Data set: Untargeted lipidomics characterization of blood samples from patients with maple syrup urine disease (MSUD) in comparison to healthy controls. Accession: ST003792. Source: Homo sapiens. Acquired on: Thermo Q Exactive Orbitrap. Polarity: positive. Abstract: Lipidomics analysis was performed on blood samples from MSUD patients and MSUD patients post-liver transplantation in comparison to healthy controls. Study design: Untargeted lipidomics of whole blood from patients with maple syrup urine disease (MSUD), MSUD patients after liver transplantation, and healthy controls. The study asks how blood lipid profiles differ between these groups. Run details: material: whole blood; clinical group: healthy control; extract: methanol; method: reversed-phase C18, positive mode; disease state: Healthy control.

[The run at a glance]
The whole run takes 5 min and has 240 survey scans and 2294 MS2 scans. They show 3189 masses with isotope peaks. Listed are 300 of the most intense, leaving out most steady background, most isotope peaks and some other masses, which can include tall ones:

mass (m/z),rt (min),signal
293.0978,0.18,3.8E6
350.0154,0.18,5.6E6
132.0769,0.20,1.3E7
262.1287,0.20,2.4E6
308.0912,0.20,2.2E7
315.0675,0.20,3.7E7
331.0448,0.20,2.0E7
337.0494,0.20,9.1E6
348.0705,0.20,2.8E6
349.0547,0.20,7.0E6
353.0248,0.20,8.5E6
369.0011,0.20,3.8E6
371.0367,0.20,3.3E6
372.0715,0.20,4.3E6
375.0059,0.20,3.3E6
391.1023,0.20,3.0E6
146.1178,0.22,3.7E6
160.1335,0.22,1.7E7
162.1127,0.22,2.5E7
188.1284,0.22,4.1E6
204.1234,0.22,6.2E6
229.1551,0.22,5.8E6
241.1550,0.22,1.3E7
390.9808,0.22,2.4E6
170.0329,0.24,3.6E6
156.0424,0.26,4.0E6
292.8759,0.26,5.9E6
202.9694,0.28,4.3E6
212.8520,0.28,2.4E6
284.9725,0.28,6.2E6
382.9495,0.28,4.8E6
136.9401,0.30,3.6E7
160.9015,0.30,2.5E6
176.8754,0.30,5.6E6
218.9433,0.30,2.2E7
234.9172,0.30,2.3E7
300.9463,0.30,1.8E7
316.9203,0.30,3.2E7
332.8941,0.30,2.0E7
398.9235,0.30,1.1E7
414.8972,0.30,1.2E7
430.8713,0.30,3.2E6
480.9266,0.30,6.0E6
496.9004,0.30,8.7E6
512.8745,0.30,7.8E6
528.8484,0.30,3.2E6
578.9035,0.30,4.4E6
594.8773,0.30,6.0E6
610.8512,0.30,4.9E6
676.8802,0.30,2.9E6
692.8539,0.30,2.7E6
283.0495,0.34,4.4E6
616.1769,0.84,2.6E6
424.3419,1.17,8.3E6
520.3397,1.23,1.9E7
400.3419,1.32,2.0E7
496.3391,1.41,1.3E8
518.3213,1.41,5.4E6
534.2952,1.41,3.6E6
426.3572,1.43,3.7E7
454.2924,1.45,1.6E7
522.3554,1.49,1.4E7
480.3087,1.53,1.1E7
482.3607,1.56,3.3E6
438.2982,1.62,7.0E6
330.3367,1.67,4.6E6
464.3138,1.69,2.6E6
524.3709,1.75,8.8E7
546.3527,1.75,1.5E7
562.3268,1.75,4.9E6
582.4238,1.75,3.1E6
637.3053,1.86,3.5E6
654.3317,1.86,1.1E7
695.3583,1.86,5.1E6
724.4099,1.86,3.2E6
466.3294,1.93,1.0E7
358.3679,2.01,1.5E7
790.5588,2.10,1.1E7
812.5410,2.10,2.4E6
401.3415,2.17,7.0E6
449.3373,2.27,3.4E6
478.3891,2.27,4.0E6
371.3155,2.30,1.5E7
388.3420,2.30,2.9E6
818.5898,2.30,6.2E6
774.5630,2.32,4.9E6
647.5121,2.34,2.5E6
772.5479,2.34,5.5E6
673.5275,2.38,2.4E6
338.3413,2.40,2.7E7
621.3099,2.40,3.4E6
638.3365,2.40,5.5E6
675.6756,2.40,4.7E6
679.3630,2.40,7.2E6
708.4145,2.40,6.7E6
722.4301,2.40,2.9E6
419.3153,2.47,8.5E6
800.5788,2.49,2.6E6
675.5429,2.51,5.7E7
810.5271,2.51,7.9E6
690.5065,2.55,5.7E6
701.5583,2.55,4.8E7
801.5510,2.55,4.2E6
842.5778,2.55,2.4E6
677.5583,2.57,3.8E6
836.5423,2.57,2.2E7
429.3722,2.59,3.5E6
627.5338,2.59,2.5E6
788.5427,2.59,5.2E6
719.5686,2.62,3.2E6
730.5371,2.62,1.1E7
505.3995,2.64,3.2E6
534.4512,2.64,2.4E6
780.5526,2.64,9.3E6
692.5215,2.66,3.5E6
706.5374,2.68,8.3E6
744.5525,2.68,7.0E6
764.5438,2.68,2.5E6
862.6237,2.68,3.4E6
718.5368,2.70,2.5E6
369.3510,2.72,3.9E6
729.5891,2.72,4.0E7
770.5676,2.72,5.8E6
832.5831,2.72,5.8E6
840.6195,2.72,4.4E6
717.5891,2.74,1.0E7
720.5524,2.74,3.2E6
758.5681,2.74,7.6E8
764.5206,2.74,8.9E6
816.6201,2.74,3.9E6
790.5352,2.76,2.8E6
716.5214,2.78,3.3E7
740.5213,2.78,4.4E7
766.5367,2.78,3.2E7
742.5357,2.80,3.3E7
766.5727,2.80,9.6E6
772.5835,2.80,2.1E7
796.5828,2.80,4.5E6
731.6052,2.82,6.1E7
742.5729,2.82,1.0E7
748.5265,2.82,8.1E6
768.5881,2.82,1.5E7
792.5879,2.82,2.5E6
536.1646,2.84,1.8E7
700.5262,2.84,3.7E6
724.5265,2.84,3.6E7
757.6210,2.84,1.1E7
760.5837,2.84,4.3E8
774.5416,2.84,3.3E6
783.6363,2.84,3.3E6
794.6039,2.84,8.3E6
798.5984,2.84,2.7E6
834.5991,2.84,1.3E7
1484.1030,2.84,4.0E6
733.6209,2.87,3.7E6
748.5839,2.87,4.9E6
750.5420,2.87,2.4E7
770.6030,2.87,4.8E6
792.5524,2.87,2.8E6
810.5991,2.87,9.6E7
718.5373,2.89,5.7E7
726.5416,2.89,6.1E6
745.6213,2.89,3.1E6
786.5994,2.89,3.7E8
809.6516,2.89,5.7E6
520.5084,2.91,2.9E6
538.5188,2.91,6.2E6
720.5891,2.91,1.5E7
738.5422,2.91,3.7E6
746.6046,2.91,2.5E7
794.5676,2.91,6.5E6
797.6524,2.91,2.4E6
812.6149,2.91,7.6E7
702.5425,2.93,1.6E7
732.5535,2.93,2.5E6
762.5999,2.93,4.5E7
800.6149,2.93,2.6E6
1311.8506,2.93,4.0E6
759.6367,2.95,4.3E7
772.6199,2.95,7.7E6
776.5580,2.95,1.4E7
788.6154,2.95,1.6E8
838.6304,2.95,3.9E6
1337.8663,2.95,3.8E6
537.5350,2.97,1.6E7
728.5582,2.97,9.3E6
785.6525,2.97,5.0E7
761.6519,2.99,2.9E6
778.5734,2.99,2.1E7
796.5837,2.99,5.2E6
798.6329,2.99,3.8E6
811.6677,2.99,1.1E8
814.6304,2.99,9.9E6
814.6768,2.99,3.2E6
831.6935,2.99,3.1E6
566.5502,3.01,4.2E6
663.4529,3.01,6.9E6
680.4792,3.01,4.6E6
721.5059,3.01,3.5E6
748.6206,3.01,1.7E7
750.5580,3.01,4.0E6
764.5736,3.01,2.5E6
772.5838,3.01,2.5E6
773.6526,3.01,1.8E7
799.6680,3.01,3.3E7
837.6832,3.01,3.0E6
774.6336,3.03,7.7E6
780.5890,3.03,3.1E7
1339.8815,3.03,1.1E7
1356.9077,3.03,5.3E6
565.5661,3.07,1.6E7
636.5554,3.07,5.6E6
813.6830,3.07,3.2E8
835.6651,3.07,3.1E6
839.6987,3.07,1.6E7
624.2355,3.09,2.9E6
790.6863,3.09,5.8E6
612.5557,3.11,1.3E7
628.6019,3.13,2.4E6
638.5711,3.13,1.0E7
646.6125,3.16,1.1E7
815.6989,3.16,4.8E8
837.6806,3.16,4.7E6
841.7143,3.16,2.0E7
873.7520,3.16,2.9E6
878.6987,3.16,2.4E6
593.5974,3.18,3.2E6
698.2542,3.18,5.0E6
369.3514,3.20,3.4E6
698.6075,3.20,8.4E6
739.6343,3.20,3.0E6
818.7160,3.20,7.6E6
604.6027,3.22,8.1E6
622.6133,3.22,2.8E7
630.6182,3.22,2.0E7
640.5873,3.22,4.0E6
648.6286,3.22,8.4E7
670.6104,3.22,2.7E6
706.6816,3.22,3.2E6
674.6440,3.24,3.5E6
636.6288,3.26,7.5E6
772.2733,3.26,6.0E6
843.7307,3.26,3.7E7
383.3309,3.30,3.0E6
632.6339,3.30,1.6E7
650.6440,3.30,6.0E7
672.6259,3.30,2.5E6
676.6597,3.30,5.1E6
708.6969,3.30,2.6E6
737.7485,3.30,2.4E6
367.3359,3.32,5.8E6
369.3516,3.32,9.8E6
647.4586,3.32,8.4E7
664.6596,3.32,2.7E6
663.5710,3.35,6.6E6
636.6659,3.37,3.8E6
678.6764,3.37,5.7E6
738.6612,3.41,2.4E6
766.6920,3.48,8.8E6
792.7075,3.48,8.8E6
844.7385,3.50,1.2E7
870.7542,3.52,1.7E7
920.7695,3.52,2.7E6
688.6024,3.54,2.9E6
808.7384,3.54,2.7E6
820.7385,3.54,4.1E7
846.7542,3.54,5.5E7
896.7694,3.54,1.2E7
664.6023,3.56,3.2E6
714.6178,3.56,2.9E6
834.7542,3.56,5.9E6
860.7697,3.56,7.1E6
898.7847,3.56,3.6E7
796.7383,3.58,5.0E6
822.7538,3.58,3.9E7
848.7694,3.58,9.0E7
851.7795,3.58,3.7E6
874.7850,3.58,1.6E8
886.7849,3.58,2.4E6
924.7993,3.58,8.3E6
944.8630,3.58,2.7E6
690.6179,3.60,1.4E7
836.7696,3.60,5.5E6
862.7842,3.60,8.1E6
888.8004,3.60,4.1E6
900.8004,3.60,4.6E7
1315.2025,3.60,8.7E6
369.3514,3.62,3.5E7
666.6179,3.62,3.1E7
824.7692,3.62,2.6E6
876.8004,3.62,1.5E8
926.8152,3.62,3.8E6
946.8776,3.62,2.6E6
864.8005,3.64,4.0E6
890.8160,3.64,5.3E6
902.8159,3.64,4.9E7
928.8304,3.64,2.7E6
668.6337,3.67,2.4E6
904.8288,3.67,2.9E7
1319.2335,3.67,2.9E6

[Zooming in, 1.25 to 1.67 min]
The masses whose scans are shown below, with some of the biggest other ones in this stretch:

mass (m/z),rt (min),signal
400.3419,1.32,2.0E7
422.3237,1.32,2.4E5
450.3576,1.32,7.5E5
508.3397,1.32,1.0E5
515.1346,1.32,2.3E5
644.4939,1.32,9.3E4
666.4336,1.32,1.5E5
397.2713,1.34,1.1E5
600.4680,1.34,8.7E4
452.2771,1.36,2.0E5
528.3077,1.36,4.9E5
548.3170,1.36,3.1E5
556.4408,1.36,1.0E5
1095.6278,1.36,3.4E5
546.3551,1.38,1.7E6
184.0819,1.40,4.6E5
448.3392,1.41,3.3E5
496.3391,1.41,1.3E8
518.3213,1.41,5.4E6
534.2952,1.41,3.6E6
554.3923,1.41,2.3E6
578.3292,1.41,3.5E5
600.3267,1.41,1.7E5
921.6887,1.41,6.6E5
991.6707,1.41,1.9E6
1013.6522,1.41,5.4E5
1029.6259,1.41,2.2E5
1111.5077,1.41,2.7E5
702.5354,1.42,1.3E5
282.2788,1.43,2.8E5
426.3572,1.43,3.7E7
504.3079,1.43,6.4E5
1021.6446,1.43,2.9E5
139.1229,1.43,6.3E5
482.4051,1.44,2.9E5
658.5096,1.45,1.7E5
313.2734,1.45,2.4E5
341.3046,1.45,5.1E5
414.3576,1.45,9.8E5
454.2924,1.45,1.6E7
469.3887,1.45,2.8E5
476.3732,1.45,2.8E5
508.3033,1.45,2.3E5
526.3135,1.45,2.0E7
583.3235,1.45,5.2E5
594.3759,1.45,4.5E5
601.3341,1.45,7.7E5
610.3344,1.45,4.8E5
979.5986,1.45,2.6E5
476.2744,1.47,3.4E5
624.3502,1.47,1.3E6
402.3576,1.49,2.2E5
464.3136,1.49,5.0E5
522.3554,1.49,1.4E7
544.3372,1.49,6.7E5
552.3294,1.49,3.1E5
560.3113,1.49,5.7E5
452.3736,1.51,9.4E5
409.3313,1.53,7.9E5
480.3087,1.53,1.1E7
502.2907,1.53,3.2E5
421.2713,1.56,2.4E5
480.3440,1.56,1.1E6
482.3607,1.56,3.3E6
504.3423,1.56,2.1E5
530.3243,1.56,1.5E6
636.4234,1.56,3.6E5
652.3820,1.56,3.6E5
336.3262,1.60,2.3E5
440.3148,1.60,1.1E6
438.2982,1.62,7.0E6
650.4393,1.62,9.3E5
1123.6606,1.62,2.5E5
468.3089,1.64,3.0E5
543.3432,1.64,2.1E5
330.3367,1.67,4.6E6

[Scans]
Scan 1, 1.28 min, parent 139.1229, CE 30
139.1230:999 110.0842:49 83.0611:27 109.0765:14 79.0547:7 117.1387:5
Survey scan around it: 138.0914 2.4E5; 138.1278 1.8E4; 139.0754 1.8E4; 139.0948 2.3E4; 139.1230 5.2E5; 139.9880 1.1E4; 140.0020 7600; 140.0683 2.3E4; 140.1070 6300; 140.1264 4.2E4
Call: C8H15N2+; most likely C8H14N2 as [M+H]+. No structure assigned. Estimated probability 0.81.
Peak assignments: m/z 79.0547 C6H7+ (loss of C2H8N2); m/z 83.0611 C4H7N2+ (loss of C4H8); m/z 109.0765 C6H9N2+ (loss of C2H6); m/z 139.1230 precursor

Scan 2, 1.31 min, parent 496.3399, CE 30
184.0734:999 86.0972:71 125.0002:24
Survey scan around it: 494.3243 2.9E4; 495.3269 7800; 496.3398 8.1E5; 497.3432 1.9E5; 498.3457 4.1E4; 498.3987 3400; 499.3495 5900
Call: Ion formula C24H51NO7P+; adduct and structure open. Estimated probability 1.00.
Peak assignments: m/z 86.0972 C5H12N+

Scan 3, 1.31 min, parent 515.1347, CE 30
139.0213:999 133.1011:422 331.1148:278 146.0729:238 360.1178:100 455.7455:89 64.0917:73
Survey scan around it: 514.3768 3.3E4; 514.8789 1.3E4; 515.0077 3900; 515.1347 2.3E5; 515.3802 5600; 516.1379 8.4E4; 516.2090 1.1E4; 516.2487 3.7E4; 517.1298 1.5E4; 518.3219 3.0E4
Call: [M+H]+ of C30H26O4S2; best candidate, uncertain: Cc1ccc(S(=O)(=O)C(C)(C)C(=O)c2ccc(Sc3ccc(C(=O)c4ccccc4)cc3)cc2)cc1. Estimated probability 0.68.
Peak assignments: m/z 133.1011 C10H13+; m/z 139.0213 C7H7OS+; m/z 146.0729 C10H10O+•; m/z 331.1148 C25H15O+; m/z 360.1178 C26H16O2+•
Possible structures for C30H26O4S2 [M+H]+ (probability): 0.68 Cc1ccc(S(=O)(=O)C(C)(C)C(=O)c2ccc(Sc3ccc(C(=O)c4ccccc4)cc3)cc2)cc1; 0.03 Cc1ccc(S(=O)(=O)C(c2ccc(Sc3ccc(C(=O)c4ccccc4)cc3)cc2)C(C)C=O)cc1; 0.29 not listed

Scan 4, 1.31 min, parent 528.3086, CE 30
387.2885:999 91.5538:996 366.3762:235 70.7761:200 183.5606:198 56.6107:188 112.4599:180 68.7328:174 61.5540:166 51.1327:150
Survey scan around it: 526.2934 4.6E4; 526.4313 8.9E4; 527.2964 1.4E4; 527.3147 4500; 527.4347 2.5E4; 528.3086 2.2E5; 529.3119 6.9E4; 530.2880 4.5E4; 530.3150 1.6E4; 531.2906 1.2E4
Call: Ion formula C27H47NO7P+; adduct and structure open. This scan alone may not settle the call. Much of the strong signal is not assigned to this ion.

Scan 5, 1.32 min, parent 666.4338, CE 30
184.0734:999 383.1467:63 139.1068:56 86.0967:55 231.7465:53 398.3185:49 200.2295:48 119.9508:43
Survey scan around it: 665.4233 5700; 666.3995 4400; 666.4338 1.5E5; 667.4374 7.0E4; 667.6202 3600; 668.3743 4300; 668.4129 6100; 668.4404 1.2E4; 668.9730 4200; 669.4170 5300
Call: Best ion formula, uncertain: C33H65NO10P+. Estimated probability 0.78.
Peak assignments: m/z 86.0967 C5H12N+

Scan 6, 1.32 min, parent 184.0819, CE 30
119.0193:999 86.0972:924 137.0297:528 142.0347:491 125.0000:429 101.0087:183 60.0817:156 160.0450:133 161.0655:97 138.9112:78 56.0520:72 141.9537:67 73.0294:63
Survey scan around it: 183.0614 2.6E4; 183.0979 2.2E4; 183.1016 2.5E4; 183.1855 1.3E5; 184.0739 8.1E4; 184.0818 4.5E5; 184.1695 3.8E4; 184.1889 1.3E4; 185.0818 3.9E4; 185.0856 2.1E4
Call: No confident match or formula.

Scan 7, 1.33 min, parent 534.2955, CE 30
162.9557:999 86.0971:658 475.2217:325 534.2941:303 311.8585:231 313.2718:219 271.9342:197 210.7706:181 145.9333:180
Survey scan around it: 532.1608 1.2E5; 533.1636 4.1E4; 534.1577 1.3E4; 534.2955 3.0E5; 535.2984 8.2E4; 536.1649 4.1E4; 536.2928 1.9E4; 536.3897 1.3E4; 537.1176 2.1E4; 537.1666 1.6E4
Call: Elutes with scan 2, and the two masses fit one molecule, C24H50NO7P, as [M+H]+ there and [M+K]+ here. Probably LPC 16:0, C24H50NO7P, as [M+K]+. Another ion of the same compound would help confirm this. Estimated probability 0.84.
Peak assignments: m/z 86.0971 C5H12N+; m/z 162.9557 C2H5KO4P+; m/z 534.2941 precursor

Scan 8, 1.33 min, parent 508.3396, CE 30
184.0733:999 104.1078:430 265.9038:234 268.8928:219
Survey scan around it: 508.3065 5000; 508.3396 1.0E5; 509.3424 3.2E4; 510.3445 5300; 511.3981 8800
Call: Probably LPC 17:1, C25H50NO7P, as [M+H]+. Estimated probability 0.81.
Peak assignments: m/z 104.1078 C5H14NO+

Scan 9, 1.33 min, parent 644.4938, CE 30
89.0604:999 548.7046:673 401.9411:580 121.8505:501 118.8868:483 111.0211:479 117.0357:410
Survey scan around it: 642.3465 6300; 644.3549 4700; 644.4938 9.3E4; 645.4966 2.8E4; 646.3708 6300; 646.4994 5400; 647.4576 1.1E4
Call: Best ion formula, uncertain: C32H70NO11+. Much of the strong signal is not assigned to this ion.

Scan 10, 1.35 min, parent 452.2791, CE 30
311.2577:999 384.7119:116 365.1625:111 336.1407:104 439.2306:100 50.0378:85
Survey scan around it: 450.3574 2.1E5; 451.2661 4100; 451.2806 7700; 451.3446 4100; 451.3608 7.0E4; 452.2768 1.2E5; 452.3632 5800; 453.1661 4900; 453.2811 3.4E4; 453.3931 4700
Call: Ion formula C21H43NO7P+; adduct and structure open. This scan alone may not settle the call.

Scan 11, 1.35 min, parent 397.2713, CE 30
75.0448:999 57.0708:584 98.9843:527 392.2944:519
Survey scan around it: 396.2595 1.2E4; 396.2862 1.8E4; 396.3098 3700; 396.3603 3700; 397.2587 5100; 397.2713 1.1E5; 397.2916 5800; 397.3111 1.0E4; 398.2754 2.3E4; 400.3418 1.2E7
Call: Probably PA O-16:0, C19H41O6P, as [M+H]+. Estimated probability 0.81.
Peak assignments: m/z 57.0708 C4H9+; m/z 75.0448 C3H7O2+; m/z 98.9843 H4O4P+

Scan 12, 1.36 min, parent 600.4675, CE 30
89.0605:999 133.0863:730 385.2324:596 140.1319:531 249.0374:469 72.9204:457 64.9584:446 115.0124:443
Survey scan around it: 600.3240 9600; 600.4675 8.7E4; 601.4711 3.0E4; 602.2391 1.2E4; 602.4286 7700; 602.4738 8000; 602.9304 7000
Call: Ion formula C30H66NO10+; adduct and structure open.

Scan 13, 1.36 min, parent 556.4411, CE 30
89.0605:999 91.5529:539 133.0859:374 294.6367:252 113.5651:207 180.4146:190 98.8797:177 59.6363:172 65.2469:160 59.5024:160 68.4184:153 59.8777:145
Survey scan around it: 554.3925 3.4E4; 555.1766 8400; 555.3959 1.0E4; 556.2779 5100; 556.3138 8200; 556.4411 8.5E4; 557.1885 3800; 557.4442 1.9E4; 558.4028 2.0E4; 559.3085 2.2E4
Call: Best ion formula, uncertain: C28H62NO9+. This scan alone may not settle the call. Much of the strong signal is not assigned to this ion.

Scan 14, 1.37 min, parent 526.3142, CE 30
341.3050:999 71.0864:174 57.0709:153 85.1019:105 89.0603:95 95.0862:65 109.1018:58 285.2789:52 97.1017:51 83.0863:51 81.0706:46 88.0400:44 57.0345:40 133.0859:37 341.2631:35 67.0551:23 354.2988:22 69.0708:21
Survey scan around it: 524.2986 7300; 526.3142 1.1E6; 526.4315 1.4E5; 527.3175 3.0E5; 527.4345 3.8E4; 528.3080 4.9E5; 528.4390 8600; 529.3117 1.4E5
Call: Ion formula C24H49NO9P+; adduct and structure open.

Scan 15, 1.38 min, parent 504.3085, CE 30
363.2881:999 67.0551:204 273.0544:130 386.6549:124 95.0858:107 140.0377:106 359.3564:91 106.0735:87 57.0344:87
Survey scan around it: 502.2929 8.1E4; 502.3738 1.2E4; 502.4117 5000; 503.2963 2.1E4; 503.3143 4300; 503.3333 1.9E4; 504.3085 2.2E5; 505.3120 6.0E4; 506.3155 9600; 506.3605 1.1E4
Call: Best ion formula, uncertain: C25H47NO7P+.

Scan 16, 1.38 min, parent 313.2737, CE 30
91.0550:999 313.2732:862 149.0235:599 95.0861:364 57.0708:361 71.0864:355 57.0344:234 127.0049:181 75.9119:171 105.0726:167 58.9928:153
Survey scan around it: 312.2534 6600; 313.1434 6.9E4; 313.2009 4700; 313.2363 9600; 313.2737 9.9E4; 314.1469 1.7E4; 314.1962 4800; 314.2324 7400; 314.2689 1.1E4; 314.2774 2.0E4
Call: Unknown.

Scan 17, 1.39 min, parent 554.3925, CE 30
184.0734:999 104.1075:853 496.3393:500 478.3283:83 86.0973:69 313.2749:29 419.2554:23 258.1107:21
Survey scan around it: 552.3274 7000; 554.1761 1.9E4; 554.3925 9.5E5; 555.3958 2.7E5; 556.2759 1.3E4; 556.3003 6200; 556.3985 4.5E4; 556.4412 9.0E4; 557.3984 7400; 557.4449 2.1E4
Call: C26H57N3O7P+; most likely C26H53N2O7P as [M+NH4]+. No structure assigned. Estimated probability 0.72.
Peak assignments: m/z 86.0973 C5H12N+; m/z 104.1075 C5H14NO+

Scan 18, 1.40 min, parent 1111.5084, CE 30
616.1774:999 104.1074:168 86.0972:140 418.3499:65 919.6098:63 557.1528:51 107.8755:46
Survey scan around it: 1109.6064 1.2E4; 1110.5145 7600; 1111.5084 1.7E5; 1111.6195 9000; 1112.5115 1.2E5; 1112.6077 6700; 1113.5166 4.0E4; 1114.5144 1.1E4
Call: No annotation.

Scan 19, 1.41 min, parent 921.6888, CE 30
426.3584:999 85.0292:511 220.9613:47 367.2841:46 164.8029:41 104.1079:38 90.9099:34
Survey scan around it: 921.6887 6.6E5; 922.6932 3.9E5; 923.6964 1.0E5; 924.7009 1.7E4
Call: Tentatively the lipid CAR 20:3 (C27H47NO4, [2M+Na]+). Another ion of the same compound would help confirm this. Estimated probability 0.58.
Peak assignments: m/z 85.0292 C4H5O2+; m/z 367.2841 C20H40NaO4+; m/z 426.3584 C23H49NNaO4+

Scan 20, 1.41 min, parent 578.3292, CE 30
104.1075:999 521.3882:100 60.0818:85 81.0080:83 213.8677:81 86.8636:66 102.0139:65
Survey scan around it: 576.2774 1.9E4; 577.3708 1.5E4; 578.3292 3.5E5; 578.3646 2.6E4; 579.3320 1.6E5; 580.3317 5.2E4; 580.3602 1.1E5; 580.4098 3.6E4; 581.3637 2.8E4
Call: Unassigned.

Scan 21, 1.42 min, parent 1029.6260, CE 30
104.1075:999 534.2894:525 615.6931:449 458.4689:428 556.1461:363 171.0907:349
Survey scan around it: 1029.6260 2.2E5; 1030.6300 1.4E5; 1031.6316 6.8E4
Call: Appears at about the same time as scan 7, and the two masses fit one molecule, C24H50NO7P, as [M+K]+ there and [2M+K]+ here. That would make the ion C48H100KN2O14P2+.

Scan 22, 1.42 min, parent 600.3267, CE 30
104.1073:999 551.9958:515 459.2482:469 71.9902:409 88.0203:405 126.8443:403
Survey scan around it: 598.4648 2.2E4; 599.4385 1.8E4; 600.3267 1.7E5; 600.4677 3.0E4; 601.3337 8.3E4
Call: Best ion formula, uncertain: C28H52NNaO9P+. Another ion of the same compound would help confirm this. Much of the strong signal is not assigned to this ion.

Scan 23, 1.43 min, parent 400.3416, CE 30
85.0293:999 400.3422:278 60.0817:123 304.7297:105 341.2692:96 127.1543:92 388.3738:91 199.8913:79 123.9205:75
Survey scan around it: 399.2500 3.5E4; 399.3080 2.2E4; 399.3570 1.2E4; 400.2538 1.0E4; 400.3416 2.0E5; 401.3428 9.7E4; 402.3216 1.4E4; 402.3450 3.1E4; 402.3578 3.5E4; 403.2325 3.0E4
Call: CAR 16:0, C23H45NO4, [M+H]+; acylcarnitine by its class-specific fragments.
Peak assignments: m/z 60.0817 C3H10N+; m/z 85.0293 C4H5O2+; m/z 400.3422 precursor

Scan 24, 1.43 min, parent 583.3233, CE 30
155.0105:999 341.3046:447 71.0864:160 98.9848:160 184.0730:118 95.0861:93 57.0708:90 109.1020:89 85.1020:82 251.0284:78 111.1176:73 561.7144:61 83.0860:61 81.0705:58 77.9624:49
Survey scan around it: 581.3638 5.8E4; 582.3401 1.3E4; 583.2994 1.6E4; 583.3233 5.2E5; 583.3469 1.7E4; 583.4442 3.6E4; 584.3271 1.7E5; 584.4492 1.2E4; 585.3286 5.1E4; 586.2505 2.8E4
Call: Probably LPI 18:0, C27H53O12P, as [M+H-H2O]+. Estimated probability 0.81.
Peak assignments: m/z 57.0708 C4H9+; m/z 71.0864 C5H11+; m/z 81.0705 C6H9+; m/z 83.0860 C6H11+; m/z 85.1020 C6H13+; m/z 95.0861 C7H11+; m/z 98.9848 H4O4P+; m/z 109.1020 C8H13+; m/z 111.1176 C8H15+; m/z 155.0105 C3H8O5P+

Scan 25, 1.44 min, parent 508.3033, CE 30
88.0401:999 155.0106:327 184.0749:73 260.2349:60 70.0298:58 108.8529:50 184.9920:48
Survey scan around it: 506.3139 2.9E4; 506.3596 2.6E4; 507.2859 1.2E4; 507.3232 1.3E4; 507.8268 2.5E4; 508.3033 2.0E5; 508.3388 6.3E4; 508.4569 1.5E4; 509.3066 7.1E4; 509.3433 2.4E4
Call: Best ion formula, uncertain: C24H47NO8P+. Estimated probability 0.81.
Peak assignments: m/z 70.0298 C3H4NO+; m/z 88.0401 C3H6NO2+; m/z 155.0106 C3H8O5P+; m/z 184.0749 C5H15NO4P+

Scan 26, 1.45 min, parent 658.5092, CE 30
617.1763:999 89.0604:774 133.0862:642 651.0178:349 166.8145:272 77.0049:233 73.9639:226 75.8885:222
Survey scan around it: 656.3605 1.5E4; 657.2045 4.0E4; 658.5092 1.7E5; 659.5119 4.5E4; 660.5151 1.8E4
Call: C33H72NO11+; most likely C33H68O11 as [M+NH4]+. No structure assigned. Much of the strong signal is not assigned to this ion.

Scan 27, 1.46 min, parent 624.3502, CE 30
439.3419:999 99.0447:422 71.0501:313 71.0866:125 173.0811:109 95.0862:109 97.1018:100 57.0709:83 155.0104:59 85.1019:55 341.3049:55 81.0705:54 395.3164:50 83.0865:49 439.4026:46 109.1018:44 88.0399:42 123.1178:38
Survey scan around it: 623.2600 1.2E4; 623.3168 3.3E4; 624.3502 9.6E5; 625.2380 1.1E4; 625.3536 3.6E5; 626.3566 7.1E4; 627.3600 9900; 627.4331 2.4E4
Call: Ion formula C29H55NO11P+; adduct and structure open. Estimated probability 0.98.
Peak assignments: m/z 57.0709 C4H9+; m/z 71.0501 C4H7O+; m/z 71.0866 C5H11+; m/z 81.0705 C6H9+; m/z 83.0865 C6H11+; m/z 85.1019 C6H13+; m/z 88.0399 C3H6NO2+; m/z 95.0862 C7H11+; m/z 97.1018 C7H13+; m/z 99.0447 C5H7O2+; m/z 109.1018 C8H13+; m/z 155.0104 C3H8O5P+; m/z 173.0811 C8H13O4+; m/z 395.3164 C24H43O4+

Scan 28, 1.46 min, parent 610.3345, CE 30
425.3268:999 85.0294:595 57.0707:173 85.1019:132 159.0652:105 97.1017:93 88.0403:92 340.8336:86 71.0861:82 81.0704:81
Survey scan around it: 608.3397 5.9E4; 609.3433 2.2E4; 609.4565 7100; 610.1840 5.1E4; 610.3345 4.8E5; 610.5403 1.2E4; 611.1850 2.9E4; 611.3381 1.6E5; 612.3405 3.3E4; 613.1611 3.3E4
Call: Ion formula C28H53NO11P+; adduct and structure open. Estimated probability 0.98.
Peak assignments: m/z 57.0707 C4H9+; m/z 71.0861 C5H11+; m/z 81.0704 C6H9+; m/z 85.0294 C4H5O2+; m/z 85.1019 C6H13+; m/z 88.0403 C3H6NO2+; m/z 97.1017 C7H13+; m/z 159.0652 C7H11O4+

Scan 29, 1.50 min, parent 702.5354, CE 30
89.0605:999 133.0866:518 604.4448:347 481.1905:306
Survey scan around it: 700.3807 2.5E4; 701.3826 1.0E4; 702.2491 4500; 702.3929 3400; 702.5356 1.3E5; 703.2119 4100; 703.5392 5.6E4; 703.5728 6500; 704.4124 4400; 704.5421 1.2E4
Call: Best ion formula, uncertain: C35H76NO12+. Estimated probability 0.81.
Peak assignments: m/z 89.0605 C4H9O2+; m/z 133.0866 C6H13O3+; m/z 604.4448 C32H62NO9+

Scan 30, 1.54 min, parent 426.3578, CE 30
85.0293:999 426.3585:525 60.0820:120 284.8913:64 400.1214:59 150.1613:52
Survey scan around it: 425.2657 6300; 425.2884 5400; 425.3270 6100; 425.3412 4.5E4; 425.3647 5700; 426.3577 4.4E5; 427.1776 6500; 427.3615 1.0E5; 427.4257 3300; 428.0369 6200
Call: Ion formula C25H48NO4+; adduct and structure open. Estimated probability 0.92.
Peak assignments: m/z 60.0820 C3H10N+; m/z 85.0293 C4H5O2+; m/z 426.3585 precursor

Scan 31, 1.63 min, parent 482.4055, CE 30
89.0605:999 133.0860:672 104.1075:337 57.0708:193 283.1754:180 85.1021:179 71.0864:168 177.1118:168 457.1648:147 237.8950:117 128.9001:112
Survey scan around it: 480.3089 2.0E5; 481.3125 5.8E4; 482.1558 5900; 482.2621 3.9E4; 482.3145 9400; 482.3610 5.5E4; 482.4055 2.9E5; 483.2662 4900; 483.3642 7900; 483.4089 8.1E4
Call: Best ion formula, uncertain: C25H56NO7+. Estimated probability 0.76.
Peak assignments: m/z 57.0708 C4H9+; m/z 71.0864 C5H11+; m/z 85.1021 C6H13+

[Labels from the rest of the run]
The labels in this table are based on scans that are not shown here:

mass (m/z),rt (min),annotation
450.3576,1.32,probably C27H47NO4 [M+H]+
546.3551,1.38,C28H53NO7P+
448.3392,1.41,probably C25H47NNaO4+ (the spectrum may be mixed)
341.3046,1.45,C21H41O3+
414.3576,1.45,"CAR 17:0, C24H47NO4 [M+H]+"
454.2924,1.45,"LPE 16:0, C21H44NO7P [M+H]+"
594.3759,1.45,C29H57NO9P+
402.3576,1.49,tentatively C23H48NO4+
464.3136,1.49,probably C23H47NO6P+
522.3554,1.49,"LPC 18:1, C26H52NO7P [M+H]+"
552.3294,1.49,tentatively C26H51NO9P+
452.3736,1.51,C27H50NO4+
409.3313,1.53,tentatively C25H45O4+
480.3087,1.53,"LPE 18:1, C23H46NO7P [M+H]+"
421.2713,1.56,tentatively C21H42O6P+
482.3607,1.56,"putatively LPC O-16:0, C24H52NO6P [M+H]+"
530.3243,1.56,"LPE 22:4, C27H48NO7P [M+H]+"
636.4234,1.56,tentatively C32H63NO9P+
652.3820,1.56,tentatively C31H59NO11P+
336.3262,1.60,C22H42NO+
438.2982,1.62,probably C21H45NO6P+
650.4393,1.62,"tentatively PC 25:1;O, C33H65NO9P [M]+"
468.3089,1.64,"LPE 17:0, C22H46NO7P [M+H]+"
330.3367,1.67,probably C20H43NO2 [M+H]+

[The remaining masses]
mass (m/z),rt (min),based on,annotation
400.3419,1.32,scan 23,"CAR 16:0, C23H45NO4 [M+H]+"
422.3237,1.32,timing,probably [M+Na]+ of the molecule that gives 400.3419 (CAR 16:0)
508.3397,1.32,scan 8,"likely LPC 17:1, C25H50NO7P [M+H]+"
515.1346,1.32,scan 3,"tentatively Cc1ccc(S(=O)(=O)C(C)(C)C(=O)c2ccc(Sc3ccc(C(=O)c4ccccc4)cc3)cc2)cc1, C30H26O4S2 [M+H]+"
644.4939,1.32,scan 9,tentatively C32H70NO11+ (the spectrum may be mixed)
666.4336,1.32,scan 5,tentatively C33H65NO10P+
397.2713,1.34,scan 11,"likely PA O-16:0, C19H41O6P [M+H]+"
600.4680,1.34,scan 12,probably C30H66NO10+
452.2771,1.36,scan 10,probably C21H43NO7P+
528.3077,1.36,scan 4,probably C27H47NO7P+ (the spectrum may be mixed)
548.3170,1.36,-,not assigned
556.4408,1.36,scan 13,tentatively C28H62NO9+ (the spectrum may be mixed)
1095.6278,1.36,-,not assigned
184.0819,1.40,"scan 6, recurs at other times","not assigned (perhaps background, or a peak's tail)"
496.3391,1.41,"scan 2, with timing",probably [M+H]+ of the molecule that gives 534.2952 (likely LPC 16:0)
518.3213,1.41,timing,probably [M+Na]+ of the molecule that gives 534.2952 (likely LPC 16:0)
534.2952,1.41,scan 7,"likely LPC 16:0, C24H50NO7P [M+K]+"
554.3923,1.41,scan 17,probably C26H53N2O7P [M+NH4]+
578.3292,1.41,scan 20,not assigned
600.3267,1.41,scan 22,tentatively C28H52NNaO9P+ (the spectrum may be mixed)
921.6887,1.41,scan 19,"tentatively CAR 20:3, C27H47NO4 [2M+Na]+"
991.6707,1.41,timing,probably [2M+H]+ of the molecule that gives 534.2952 (likely LPC 16:0)
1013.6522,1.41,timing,probably [2M+Na]+ of the molecule that gives 534.2952 (likely LPC 16:0)
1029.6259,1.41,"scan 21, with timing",probably [2M+K]+ of the molecule that gives 534.2952 (likely LPC 16:0)
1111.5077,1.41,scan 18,not assigned
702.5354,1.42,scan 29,tentatively C35H76NO12+
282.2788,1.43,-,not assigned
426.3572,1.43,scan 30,C25H48NO4+
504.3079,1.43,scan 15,tentatively C25H47NO7P+
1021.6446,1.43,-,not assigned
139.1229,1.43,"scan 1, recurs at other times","probably C8H14N2 [M+H]+ (perhaps background, or a peak's tail)"
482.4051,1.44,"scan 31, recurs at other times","tentatively C25H56NO7+ (perhaps background, or a peak's tail)"
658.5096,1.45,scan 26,probably C33H68O11 [M+NH4]+ (the spectrum may be mixed)
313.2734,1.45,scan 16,not assigned
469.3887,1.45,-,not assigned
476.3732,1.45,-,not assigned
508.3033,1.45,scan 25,tentatively C24H47NO8P+
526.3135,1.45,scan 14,probably C24H49NO9P+
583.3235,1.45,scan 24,"likely LPI 18:0, C27H53O12P [M+H-H2O]+"
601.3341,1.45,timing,probably [M+H]+ of the molecule that gives 583.3235 (likely LPI 18:0)
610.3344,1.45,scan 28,C28H53NO11P+
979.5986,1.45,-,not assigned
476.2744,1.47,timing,probably [M+Na]+ of the molecule that gives 454.2924 (LPE 16:0)
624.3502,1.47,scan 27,C29H55NO11P+
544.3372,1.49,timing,probably [M+Na]+ of the molecule that gives 522.3554 (LPC 18:1)
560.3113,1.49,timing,probably [M+K]+ of the molecule that gives 522.3554 (LPC 18:1)
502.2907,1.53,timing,probably [M+Na]+ of the molecule that gives 480.3087 (LPE 18:1)
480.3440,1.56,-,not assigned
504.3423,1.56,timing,probably [M+Na]+ of the molecule that gives 482.3607 (putatively LPC O-16:0)
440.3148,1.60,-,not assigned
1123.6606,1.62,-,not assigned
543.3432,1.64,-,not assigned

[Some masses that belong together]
- At 1.32 min, 2 masses probably come from one molecule, CAR 16:0 (C23H45NO4): 400.3419 [M+H]+ and 422.3237 [M+Na]+.
- At 1.41 min, 6 masses probably come from one molecule, likely LPC 16:0 (C24H50NO7P): 534.2952 [M+K]+, 496.3391 [M+H]+, 518.3213 [M+Na]+, 991.6707 [2M+H]+, 1013.6522 [2M+Na]+ and 1029.6259 [2M+K]+.
- At 1.45 min, 2 masses probably come from one molecule, LPE 16:0 (C21H44NO7P): 454.2924 [M+H]+ and 476.2744 [M+Na]+.
- At 1.45 min, 2 masses probably come from one molecule, likely LPI 18:0 (C27H53O12P): 583.3235 [M+H-H2O]+ and 601.3341 [M+H]+.
- At 1.49 min, 3 masses probably come from one molecule, LPC 18:1 (C26H52NO7P): 522.3554 [M+H]+, 544.3372 [M+Na]+ and 560.3113 [M+K]+.
- At 1.53 min, 2 masses probably come from one molecule, LPE 18:1 (C23H46NO7P): 480.3087 [M+H]+ and 502.2907 [M+Na]+.
- At 1.56 min, 2 masses probably come from one molecule, putatively LPC O-16:0 (C24H52NO6P): 482.3607 [M+H]+ and 504.3423 [M+Na]+.